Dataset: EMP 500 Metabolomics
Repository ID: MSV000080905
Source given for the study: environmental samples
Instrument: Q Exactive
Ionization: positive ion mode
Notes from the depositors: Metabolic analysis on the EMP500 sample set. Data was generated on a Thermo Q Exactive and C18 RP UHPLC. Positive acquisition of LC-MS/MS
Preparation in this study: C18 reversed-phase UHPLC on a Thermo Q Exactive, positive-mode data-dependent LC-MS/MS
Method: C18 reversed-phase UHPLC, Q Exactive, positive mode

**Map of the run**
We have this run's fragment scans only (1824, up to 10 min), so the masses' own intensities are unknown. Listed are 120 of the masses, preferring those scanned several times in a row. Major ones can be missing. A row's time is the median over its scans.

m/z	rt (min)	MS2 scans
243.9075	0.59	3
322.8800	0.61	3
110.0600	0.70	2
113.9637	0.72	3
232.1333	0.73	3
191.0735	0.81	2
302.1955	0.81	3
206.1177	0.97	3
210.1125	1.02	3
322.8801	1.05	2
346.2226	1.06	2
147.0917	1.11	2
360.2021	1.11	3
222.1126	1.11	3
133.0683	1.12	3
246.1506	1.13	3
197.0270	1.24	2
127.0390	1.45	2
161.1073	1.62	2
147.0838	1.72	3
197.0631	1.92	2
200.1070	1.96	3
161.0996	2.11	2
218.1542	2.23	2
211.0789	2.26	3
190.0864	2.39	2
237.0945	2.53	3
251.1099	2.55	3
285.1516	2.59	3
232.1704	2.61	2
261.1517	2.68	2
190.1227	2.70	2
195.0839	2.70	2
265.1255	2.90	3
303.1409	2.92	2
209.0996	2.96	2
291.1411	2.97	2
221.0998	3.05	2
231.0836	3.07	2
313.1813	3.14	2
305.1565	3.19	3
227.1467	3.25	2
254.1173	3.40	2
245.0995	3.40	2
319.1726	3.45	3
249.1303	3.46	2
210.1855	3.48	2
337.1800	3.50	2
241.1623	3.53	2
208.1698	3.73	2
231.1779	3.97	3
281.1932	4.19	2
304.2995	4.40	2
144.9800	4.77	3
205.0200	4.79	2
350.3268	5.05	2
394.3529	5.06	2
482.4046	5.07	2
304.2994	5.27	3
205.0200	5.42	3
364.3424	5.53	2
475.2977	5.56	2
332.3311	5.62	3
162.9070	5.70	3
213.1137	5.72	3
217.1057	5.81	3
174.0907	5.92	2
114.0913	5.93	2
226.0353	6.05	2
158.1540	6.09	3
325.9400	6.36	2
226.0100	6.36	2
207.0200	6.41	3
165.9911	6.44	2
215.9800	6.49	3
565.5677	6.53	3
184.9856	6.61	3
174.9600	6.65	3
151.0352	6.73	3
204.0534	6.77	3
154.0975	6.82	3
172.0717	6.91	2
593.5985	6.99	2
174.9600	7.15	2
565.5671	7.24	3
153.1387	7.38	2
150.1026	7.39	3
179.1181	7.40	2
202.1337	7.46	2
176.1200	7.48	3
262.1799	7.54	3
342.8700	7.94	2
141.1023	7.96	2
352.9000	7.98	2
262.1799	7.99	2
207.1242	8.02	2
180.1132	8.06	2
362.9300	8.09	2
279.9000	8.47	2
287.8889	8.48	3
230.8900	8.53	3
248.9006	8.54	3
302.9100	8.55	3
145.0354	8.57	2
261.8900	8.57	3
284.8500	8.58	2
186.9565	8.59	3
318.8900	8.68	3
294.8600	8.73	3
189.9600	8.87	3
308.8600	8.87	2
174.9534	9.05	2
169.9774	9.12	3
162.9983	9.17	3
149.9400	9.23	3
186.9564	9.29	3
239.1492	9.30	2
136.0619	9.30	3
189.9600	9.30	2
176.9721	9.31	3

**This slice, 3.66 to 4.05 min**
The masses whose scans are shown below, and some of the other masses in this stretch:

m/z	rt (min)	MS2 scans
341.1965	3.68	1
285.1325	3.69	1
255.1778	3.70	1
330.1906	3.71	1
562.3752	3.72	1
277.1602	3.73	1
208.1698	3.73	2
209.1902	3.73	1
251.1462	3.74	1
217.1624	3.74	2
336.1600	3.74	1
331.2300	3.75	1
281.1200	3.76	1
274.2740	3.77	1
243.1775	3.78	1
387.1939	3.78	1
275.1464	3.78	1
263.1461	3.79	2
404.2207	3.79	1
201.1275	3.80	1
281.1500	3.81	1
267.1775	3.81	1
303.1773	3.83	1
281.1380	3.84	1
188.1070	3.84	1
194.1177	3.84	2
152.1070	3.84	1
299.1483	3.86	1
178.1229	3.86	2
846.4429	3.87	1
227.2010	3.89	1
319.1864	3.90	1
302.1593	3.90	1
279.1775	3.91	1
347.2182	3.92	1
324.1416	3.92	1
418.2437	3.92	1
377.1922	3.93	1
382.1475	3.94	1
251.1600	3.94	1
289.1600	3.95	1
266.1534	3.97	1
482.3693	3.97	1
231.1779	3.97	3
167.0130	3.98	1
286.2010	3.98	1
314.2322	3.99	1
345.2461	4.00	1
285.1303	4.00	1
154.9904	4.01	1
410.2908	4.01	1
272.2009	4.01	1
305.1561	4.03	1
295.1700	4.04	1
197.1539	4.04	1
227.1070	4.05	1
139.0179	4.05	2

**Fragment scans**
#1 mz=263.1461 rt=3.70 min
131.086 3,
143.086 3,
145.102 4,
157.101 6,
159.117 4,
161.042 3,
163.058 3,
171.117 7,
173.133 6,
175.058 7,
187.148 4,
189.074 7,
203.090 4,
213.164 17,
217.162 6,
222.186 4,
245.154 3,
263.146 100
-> Ion formula probably C8H19N6O4+. The call may need more than this one scan.

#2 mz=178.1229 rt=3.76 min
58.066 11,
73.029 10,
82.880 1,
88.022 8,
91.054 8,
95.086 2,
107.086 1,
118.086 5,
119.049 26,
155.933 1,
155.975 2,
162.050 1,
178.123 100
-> The ion is C11H16NO+. Confidence 1.00.
Possible structures for C11H16NO [M]+ (probability): trimethyl(phenacyl)azanium, C[N+](C)(C)CC(=O)c1ccccc1: 0.40 | (2-formylphenyl)methyl-trimethylazanium, C[N+](C)(C)Cc1ccccc1C=O: 0.14 | (3-formylphenyl)methyl-trimethylazanium, C[N+](C)(C)Cc1cccc(C=O)c1: 0.10 | (4-formylphenyl)methyl-trimethylazanium, C[N+](C)(C)Cc1ccc(C=O)cc1: 0.03 | not listed: 0.33

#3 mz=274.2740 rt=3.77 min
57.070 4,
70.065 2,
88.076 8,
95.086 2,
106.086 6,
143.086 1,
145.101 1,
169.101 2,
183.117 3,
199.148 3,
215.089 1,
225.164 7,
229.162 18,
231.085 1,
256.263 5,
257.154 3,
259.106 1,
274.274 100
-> Precursor loses H2O to 256.263. The ion is C16H36NO2+.

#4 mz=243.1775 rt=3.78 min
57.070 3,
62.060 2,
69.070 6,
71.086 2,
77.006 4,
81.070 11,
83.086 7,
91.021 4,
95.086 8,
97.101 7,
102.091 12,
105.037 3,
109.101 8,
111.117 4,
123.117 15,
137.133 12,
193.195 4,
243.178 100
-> By mass alone: 137.133 C10H17+, 123.117 C9H15+, 109.101 C8H13+, 95.086 C7H11+, 81.070 C6H9+.

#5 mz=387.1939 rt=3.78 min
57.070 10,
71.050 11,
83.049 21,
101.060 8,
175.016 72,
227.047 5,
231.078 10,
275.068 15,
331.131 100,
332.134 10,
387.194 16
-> Precursor loses C4H8 to 331.131. Ion formula probably C21H27N2O5+. Confidence 0.75.

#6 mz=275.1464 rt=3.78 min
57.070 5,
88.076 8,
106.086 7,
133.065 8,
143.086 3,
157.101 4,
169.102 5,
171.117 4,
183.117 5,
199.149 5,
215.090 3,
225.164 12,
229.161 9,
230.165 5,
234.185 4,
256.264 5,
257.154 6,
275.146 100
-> By mass alone: 171.117 C13H15+, 169.102 C13H13+, 106.086 C4H12NO2+, 88.076 C4H10NO+, 57.070 C4H9+.

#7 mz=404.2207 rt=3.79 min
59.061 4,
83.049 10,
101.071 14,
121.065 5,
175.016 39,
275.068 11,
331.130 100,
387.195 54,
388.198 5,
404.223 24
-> Reads as metal adduct ion. Confidence 0.57.

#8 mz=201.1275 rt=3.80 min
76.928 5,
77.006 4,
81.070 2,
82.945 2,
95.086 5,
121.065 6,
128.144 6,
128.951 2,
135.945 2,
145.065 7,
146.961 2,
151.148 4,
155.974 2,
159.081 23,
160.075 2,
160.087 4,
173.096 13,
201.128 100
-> The ion is C14H17O+. Confidence 0.98.

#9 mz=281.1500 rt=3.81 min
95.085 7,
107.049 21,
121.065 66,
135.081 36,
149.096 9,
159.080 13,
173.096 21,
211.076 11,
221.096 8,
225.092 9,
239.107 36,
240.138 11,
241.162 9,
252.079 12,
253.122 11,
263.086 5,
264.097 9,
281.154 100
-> By mass alone: 149.096 C10H13O+, 95.085 C7H11+.

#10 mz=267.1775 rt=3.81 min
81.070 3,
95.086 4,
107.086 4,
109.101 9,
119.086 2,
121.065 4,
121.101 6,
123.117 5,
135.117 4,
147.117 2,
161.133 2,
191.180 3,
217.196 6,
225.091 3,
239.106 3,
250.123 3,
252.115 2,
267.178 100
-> Ion formula probably C16H27OS+. Confidence 0.82.

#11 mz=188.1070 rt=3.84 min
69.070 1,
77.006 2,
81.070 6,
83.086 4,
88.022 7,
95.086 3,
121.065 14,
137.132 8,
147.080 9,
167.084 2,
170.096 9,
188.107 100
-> The ion is C12H14NO+. Confidence 0.95.

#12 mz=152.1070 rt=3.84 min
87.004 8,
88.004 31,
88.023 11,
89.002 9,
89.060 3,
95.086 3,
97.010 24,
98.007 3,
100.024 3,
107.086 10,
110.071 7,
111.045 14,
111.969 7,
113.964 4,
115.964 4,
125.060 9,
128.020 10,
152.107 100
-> Precursor loses CH3NO to 107.086. Ion formula probably C9H14NO+.

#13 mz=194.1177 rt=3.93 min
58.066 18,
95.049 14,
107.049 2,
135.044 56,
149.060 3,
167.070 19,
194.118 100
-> The ion is C11H16NO2+. Confidence 0.97.

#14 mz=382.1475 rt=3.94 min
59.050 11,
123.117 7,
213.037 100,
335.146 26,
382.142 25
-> Ion formula probably C16H25NNaO8+. Confidence 0.64.

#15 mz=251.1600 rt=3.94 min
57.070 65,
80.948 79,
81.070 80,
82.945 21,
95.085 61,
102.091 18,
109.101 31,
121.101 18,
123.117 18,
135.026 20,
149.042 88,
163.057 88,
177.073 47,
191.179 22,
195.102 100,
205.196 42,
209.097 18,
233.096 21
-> By mass alone: 123.117 C9H15+, 109.101 C8H13+, 95.085 C7H11+, 81.070 C6H9+, 57.070 C4H9+.

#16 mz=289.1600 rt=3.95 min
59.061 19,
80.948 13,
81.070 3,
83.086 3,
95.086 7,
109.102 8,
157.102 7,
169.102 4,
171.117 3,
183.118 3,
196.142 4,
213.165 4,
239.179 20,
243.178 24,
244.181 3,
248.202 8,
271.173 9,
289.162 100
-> By mass alone: 169.102 C13H13+, 157.102 C12H13+, 109.102 C8H13+, 95.086 C7H11+, 59.061 C2H7N2+.

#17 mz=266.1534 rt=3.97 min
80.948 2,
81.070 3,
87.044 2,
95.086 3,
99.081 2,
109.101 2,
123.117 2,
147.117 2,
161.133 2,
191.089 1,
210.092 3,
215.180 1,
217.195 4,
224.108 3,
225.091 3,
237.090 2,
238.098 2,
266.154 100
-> Precursor loses C3H6 to 224.108, C4H8 to 210.092. By mass alone: 147.117 C11H15+, 109.101 C8H13+, 95.086 C7H11+, 87.044 C4H7O2+, 81.070 C6H9+.

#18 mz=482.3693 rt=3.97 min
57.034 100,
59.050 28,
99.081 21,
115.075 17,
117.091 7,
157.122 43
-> Likely formula C24H48O8 ([M+NH4]+, ion C24H52NO8+). Confidence 0.87. Class: Organooxygen compounds.
Possible structures for C24H48O8 [M+NH4]+ (probability): C=CCOCC(C)OCC(C)OCC(C)OCC(C)OCC(C)OCC(C)OCC(C)O (in silico): 0.22 | not listed: 0.78

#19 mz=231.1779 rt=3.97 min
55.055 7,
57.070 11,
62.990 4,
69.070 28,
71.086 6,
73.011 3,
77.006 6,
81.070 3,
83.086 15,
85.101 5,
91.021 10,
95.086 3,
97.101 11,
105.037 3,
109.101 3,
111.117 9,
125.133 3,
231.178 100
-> Likely formula C13H26OS ([M+H]+, ion C13H27OS+). Confidence 0.76.
Possible structures for C13H26OS [M+H]+ (probability): 1-sulfinyltridecane, CCCCCCCCCCCCC=S=O: 0.11 | not listed: 0.89

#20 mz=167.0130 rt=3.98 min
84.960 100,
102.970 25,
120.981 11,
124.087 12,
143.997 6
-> Likely calcium adduct ion: CaC5H7N2O2+. Confidence 0.89.

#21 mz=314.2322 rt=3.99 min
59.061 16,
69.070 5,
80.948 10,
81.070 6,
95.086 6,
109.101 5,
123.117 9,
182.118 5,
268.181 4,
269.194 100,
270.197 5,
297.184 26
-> The ion is C17H32NO4+. A better scan would help confirm this.

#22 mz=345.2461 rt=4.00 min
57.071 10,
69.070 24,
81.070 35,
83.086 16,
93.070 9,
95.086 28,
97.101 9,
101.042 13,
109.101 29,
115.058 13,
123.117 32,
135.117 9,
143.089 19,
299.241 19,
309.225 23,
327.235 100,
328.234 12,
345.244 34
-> Precursor loses H2O to 327.235, 2 H2O to 309.225, CH2O2 to 299.241. Ion formula probably C19H37O3S+. Confidence 0.66.

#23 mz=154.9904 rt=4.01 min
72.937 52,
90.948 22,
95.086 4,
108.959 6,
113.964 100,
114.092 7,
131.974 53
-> Reads as inorganic or metal-containing ion. Confidence 0.80.

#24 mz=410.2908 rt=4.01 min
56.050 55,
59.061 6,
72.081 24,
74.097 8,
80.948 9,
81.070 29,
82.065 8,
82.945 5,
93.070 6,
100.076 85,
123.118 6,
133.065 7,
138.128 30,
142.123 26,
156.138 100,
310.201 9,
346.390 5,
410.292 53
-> Ion formula probably C23H40NO5+. Confidence 0.53.

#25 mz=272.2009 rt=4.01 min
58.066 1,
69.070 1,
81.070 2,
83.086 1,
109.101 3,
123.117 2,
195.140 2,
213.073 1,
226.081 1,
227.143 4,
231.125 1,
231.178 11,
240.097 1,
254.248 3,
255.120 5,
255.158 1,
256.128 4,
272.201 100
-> Precursor loses C2H7N to 227.143. The ion is C18H26NO+. A better scan would help confirm this.

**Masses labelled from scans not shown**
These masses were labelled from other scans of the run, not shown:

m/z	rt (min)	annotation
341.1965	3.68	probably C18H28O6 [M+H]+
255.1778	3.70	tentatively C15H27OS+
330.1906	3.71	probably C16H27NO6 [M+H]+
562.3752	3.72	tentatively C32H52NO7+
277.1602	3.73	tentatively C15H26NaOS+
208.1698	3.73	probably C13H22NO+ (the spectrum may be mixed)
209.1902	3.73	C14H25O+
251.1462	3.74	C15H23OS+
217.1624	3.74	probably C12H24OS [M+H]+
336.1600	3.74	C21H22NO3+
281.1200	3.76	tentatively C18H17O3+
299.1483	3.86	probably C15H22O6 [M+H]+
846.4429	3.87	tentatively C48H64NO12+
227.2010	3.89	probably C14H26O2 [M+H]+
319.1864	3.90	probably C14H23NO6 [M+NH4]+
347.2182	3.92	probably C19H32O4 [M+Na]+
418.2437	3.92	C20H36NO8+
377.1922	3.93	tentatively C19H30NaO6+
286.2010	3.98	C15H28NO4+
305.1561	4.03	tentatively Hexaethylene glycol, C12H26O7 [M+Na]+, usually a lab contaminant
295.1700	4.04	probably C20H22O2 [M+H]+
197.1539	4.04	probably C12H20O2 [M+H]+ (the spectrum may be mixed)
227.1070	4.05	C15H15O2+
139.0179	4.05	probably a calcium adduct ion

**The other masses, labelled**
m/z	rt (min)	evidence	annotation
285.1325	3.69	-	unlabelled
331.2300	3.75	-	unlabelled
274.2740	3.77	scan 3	probably C16H36NO2+
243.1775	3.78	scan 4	unlabelled
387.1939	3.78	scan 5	tentatively C21H27N2O5+
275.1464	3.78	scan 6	unlabelled
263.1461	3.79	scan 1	tentatively C8H19N6O4+
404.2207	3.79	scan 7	probably a metal adduct ion
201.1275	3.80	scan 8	C14H17O+
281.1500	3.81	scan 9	unlabelled
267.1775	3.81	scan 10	tentatively C16H27OS+
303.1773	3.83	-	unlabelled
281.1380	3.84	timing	probably [M+H-H2O]+ of the molecule that gives 299.1483 (C15H22O6)
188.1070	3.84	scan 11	C12H14NO+
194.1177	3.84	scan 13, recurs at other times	C11H16NO2+ (perhaps background, or a peak's tail)
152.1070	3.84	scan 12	tentatively C9H14NO+
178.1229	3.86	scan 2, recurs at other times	C11H16NO+ (perhaps background, or a peak's tail)
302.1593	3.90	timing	probably [M+H]+ of the molecule that gives 319.1864 (C14H23NO6)
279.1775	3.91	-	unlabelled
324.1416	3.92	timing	probably [M+Na]+ of the molecule that gives 319.1864 (C14H23NO6)
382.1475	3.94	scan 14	tentatively C16H25NNaO8+
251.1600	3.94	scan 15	unlabelled
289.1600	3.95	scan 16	unlabelled
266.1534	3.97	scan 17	unlabelled
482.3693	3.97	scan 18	probably C24H48O8 [M+NH4]+
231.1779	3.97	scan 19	probably C13H26OS [M+H]+
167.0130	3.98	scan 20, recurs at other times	probably a calcium adduct ion (perhaps background, or a peak's tail)
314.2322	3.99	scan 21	probably C17H32NO4+
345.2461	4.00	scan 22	tentatively C19H37O3S+
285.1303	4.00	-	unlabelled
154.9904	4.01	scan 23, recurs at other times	probably an inorganic or metal-containing ion (perhaps background, or a peak's tail)
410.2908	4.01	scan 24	tentatively C23H40NO5+
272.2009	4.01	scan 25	probably C18H26NO+

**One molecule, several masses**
- At 3.86 min, 2 masses probably come from one molecule, C15H22O6: 299.1483 [M+H]+ and 281.1380 [M+H-H2O]+.
- At 3.90 min, 3 masses probably come from one molecule, C14H23NO6: 319.1864 [M+NH4]+, 302.1593 [M+H]+ and 324.1416 [M+Na]+.